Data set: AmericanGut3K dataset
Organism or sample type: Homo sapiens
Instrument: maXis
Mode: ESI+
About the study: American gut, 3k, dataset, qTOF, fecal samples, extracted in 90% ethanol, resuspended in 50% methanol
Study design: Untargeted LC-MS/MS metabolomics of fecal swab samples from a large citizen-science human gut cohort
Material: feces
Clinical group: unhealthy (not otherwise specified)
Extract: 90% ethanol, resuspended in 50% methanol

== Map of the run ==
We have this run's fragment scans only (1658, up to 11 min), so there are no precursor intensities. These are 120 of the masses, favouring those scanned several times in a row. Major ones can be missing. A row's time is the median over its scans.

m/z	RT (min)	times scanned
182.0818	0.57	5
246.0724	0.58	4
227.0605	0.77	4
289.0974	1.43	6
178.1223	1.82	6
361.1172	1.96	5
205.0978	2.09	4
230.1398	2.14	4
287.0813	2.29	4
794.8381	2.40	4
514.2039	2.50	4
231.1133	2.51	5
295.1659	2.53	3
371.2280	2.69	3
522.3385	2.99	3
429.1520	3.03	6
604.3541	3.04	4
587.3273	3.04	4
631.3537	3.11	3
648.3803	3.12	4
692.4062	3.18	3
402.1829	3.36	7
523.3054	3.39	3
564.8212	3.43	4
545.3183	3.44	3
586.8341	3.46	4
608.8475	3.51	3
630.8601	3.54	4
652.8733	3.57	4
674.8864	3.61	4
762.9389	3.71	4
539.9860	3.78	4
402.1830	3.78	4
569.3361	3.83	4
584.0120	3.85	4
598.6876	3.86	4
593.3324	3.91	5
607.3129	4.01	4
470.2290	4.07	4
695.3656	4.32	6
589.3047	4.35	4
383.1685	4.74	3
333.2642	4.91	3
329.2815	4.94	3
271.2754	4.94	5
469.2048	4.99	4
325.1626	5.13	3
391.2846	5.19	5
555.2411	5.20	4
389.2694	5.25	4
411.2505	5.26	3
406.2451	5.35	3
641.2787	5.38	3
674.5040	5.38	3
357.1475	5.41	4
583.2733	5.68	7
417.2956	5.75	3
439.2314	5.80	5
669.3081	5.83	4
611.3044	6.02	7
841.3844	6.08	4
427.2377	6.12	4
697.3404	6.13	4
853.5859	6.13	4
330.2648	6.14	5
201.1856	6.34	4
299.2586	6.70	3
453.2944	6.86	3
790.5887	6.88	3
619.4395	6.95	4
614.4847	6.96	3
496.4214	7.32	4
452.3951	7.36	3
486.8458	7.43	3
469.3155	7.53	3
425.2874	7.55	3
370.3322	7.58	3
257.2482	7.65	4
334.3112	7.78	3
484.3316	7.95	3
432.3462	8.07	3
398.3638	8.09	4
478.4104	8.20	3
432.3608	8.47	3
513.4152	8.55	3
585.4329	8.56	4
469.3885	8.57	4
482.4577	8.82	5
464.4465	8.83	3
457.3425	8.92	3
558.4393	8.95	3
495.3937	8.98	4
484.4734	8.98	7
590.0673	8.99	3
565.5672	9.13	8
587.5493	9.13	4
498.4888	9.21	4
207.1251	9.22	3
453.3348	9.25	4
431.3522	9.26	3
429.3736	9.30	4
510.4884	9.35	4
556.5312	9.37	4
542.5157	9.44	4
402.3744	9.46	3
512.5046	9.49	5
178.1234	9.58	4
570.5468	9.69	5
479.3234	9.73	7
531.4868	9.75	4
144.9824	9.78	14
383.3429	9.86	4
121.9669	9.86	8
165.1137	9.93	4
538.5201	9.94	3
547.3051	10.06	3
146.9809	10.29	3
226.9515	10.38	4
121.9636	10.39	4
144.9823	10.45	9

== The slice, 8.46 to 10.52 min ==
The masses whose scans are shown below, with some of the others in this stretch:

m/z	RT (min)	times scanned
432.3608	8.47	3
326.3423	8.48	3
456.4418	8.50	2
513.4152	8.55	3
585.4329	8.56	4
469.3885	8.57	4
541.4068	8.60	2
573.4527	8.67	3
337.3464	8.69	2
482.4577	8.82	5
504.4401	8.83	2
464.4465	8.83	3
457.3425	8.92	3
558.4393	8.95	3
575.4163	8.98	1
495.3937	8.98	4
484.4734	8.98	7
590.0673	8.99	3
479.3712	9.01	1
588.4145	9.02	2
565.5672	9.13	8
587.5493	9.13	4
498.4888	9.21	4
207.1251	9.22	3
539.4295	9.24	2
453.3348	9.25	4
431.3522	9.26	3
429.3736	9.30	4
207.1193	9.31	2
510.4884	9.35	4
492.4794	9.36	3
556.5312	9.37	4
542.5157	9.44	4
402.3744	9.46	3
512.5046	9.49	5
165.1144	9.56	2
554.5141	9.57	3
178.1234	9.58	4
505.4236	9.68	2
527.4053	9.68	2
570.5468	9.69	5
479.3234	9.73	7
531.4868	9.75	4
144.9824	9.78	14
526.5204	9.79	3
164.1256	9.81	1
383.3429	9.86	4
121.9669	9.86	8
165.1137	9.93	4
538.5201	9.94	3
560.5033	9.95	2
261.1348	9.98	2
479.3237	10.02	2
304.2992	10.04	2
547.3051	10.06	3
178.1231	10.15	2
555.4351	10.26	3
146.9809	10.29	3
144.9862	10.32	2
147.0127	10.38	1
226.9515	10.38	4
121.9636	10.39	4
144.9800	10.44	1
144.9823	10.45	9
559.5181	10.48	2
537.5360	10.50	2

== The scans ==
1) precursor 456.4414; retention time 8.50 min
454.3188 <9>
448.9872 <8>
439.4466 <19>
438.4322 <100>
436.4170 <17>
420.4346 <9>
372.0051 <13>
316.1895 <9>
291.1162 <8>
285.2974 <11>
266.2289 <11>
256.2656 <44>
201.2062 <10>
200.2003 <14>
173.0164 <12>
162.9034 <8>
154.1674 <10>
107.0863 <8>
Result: Mass differences fit H2O to 438.4322. Ranked ion formulas (unconfirmed): C28H58NO3+, score 0.93. If right, neutral C28H57NO3, [M+H]+. Assuming C28H58NO3+: assigned ions: 438.4322 C28H56NO2+, 256.2656 C16H34NO+, 107.0863 C8H11+.

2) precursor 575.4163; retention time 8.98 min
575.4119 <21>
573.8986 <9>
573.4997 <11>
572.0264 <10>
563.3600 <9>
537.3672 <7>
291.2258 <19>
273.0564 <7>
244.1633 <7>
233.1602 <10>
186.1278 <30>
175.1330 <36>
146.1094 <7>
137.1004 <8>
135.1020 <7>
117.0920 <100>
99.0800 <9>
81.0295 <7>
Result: Fragments with one fitting formula: 135.1020 C6H15O3+, 117.0920 C6H13O2+.

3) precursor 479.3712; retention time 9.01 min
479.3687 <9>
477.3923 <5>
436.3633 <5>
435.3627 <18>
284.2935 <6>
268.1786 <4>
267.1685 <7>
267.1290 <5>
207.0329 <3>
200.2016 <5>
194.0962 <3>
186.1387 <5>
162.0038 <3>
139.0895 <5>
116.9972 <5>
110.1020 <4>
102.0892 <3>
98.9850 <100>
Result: Ion formula probably C27H52NaO5+.

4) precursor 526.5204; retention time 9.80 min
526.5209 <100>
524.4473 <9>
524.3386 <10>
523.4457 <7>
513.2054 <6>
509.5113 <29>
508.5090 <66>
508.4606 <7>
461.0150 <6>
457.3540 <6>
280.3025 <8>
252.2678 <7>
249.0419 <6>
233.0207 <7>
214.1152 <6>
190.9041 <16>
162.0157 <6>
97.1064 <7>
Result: Composition C33H68NO3+; not identified further.

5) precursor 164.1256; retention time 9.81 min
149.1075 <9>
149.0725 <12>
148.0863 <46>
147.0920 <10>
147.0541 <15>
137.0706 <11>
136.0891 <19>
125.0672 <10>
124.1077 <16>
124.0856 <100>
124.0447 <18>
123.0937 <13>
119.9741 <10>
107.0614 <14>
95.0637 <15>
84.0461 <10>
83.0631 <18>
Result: No annotation.

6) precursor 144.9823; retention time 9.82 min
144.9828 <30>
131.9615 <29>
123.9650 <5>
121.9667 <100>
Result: Reads as inorganic or metal-containing ion.

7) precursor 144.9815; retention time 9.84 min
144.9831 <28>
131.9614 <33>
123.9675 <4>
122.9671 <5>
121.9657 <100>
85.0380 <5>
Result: Reads as inorganic or metal-containing ion.

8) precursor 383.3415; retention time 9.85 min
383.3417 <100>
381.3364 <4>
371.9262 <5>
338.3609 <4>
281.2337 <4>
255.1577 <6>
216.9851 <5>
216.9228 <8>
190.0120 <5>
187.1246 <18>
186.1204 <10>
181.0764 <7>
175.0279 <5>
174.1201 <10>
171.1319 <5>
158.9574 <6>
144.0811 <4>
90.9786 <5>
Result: Ion formula probably C26H43N2+. This scan alone may not settle the call.

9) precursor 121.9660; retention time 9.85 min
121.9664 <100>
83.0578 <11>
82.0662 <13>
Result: Reads as inorganic or metal-containing ion. This scan alone may not settle the call.

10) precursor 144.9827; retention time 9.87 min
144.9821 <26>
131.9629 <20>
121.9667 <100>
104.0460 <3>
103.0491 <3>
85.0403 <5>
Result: Reads as inorganic or metal-containing ion.

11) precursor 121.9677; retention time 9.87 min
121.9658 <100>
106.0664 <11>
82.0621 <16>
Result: Reads as inorganic or metal-containing ion. This scan alone may not settle the call.

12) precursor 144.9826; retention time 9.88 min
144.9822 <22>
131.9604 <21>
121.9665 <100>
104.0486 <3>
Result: Reads as inorganic or metal-containing ion.

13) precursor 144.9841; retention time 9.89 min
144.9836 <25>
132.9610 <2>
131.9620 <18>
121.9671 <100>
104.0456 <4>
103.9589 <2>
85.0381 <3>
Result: Ion formula probably C5H2N2NaS+. This scan alone may not settle the call. Much of the strong signal is not assigned to this ion.

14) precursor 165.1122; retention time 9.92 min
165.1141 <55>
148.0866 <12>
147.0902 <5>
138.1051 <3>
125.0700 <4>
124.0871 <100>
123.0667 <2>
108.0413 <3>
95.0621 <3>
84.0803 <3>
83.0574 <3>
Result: Mass differences fit NH3 to 148.0866. Fragments with one fitting formula: 124.0871 C6H10N3+.

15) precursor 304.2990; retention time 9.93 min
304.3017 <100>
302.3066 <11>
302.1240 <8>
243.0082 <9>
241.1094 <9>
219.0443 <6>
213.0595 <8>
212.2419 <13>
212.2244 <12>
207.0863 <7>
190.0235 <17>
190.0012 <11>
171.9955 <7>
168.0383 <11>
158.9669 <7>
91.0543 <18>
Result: Ion formula probably C21H38N+. This scan alone may not settle the call.

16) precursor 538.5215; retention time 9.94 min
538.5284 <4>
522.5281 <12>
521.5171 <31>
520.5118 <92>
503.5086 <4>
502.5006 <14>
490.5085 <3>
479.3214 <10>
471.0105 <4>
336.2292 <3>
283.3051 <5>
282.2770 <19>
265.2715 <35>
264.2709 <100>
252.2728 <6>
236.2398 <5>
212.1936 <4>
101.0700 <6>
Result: Likely formula C34H67NO3 ([M+H]+, ion C34H68NO3+). This scan alone may not settle the call.
Annotated peaks: 520.5118 = C34H66NO2+ (H2O lost) | 502.5006 = C34H64NO+ (2 H2O lost) | 264.2709 = C18H34N+

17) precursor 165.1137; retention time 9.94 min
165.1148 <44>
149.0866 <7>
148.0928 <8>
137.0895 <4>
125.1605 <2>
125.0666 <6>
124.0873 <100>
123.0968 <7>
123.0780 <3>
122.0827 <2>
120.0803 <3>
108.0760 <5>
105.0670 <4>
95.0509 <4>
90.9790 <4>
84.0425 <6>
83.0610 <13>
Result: Composition C8H13N4+; not identified further. This scan alone may not settle the call.
Annotated peaks: 165.1148 = C8H13N4+ precursor | 124.0873 = C6H10N3+ (C2H3N lost) | 83.0610 = C4H7N2+ (C4H6N2 lost)

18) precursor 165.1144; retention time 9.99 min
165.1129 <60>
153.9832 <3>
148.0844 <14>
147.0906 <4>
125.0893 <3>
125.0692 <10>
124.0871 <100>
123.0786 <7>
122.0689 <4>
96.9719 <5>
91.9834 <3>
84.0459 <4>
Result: Ion formula probably C8H13N4+. This scan alone may not settle the call.
Annotated peaks: 165.1129 = C8H13N4+ precursor | 124.0871 = C6H10N3+ (C2H3N lost)

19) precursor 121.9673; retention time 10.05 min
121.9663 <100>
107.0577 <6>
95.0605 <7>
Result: Reads as inorganic or metal-containing ion. This scan alone may not settle the call.

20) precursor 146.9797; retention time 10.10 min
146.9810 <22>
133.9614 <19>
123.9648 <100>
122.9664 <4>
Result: Reads as inorganic or metal-containing ion.

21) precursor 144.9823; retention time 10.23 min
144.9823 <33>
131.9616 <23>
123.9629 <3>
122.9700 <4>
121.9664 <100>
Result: Reads as inorganic or metal-containing ion.

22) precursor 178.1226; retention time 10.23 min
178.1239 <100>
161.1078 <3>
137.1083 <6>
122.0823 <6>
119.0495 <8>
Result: Composition C11H16NO+; not identified further.

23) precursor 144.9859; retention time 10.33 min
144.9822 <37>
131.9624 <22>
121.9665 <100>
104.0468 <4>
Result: Ion formula probably C5H2N2NaS+. Much of the strong signal is not assigned to this ion.

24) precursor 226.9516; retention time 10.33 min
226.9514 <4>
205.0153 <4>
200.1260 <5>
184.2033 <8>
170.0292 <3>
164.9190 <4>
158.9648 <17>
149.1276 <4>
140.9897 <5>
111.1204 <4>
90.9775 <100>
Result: Reads as salt cluster ion.

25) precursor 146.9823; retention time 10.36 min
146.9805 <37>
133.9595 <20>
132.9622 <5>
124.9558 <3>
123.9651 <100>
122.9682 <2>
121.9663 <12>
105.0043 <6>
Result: Reads as inorganic or metal-containing ion.

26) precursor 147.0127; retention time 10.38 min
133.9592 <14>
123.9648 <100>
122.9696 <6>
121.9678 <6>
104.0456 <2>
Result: Reads as inorganic or metal-containing ion.

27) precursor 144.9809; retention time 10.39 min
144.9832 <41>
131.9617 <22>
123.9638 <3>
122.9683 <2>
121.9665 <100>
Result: Reads as inorganic or metal-containing ion.

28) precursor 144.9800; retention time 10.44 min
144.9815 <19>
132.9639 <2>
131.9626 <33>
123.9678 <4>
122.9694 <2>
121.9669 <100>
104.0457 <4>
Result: Reads as inorganic or metal-containing ion.

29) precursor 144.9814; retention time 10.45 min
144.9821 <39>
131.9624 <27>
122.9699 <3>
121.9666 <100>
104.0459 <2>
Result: Reads as inorganic or metal-containing ion.

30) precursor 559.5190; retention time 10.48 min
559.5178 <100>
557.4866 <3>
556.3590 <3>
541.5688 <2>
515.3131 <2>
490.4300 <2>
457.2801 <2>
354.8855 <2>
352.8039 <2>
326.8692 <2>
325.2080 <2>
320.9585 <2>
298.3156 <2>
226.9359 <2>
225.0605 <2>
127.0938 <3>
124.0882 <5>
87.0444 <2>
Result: Ion formula probably C34H68N2NaO2+. Another ion of the same compound would help confirm this.

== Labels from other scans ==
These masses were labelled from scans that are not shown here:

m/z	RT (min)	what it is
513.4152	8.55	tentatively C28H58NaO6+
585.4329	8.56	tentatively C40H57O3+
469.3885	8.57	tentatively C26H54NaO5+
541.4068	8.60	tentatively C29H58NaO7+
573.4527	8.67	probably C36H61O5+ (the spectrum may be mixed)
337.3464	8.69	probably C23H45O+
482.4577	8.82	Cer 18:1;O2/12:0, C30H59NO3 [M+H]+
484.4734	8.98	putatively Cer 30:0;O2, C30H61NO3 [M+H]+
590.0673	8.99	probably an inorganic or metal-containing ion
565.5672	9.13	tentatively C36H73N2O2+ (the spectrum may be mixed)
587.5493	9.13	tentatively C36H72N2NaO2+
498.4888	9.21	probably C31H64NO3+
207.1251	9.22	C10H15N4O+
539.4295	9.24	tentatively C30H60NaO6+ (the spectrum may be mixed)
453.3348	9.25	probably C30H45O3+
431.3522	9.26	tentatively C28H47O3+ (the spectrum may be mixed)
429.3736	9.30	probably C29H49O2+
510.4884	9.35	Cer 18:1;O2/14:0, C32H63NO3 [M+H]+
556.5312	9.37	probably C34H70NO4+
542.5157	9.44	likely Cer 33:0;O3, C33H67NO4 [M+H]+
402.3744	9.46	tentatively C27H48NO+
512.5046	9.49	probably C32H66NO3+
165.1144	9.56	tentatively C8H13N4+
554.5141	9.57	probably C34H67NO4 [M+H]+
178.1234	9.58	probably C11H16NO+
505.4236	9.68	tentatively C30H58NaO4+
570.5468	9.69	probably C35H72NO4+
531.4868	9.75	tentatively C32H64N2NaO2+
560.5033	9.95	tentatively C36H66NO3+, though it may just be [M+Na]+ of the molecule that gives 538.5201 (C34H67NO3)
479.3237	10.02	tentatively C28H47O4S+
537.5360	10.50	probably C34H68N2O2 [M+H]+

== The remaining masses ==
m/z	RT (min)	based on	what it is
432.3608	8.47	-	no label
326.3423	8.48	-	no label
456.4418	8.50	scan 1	no label
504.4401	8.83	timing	probably [M+Na]+ of the molecule that gives 482.4577 (Cer 18:1;O2/12:0)
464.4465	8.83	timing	probably [M+H-H2O]+ of the molecule that gives 482.4577 (Cer 18:1;O2/12:0)
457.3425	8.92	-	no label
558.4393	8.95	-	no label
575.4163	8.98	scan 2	no label
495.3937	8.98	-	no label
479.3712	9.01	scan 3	tentatively C27H52NaO5+
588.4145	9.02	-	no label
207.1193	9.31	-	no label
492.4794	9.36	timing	probably [M+H-H2O]+ of the molecule that gives 510.4884 (Cer 18:1;O2/14:0)
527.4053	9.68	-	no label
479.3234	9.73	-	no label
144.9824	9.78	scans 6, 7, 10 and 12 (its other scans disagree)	probably an inorganic or metal-containing ion
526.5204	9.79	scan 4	probably C33H68NO3+
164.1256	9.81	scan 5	no label
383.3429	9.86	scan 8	tentatively C26H43N2+
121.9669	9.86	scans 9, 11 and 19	probably an inorganic or metal-containing ion
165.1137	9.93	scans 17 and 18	probably C8H13N4+
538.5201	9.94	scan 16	probably C34H67NO3 [M+H]+
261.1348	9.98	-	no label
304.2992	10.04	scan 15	tentatively C21H38N+
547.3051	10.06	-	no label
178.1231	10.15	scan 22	probably C11H16NO+
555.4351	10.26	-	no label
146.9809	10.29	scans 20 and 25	probably an inorganic or metal-containing ion
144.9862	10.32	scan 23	tentatively C5H2N2NaS+ (the spectrum may be mixed)
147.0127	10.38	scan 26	probably an inorganic or metal-containing ion
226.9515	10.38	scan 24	probably a salt cluster ion
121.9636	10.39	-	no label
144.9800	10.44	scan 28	probably an inorganic or metal-containing ion
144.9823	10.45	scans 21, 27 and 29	probably an inorganic or metal-containing ion
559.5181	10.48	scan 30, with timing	probably [M+Na]+ of the molecule that gives 537.5360 (C34H68N2O2)

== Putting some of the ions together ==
- At 8.82 min, 3 masses probably come from one molecule, Cer 18:1;O2/12:0 (C30H59NO3): 482.4577 [M+H]+, 504.4401 [M+Na]+ and 464.4465 [M+H-H2O]+.
- At 9.35 min, 2 masses probably come from one molecule, Cer 18:1;O2/14:0 (C32H63NO3): 510.4884 [M+H]+ and 492.4794 [M+H-H2O]+.
- At 10.50 min, 2 masses probably come from one molecule, C34H68N2O2: 537.5360 [M+H]+ and 559.5181 [M+Na]+.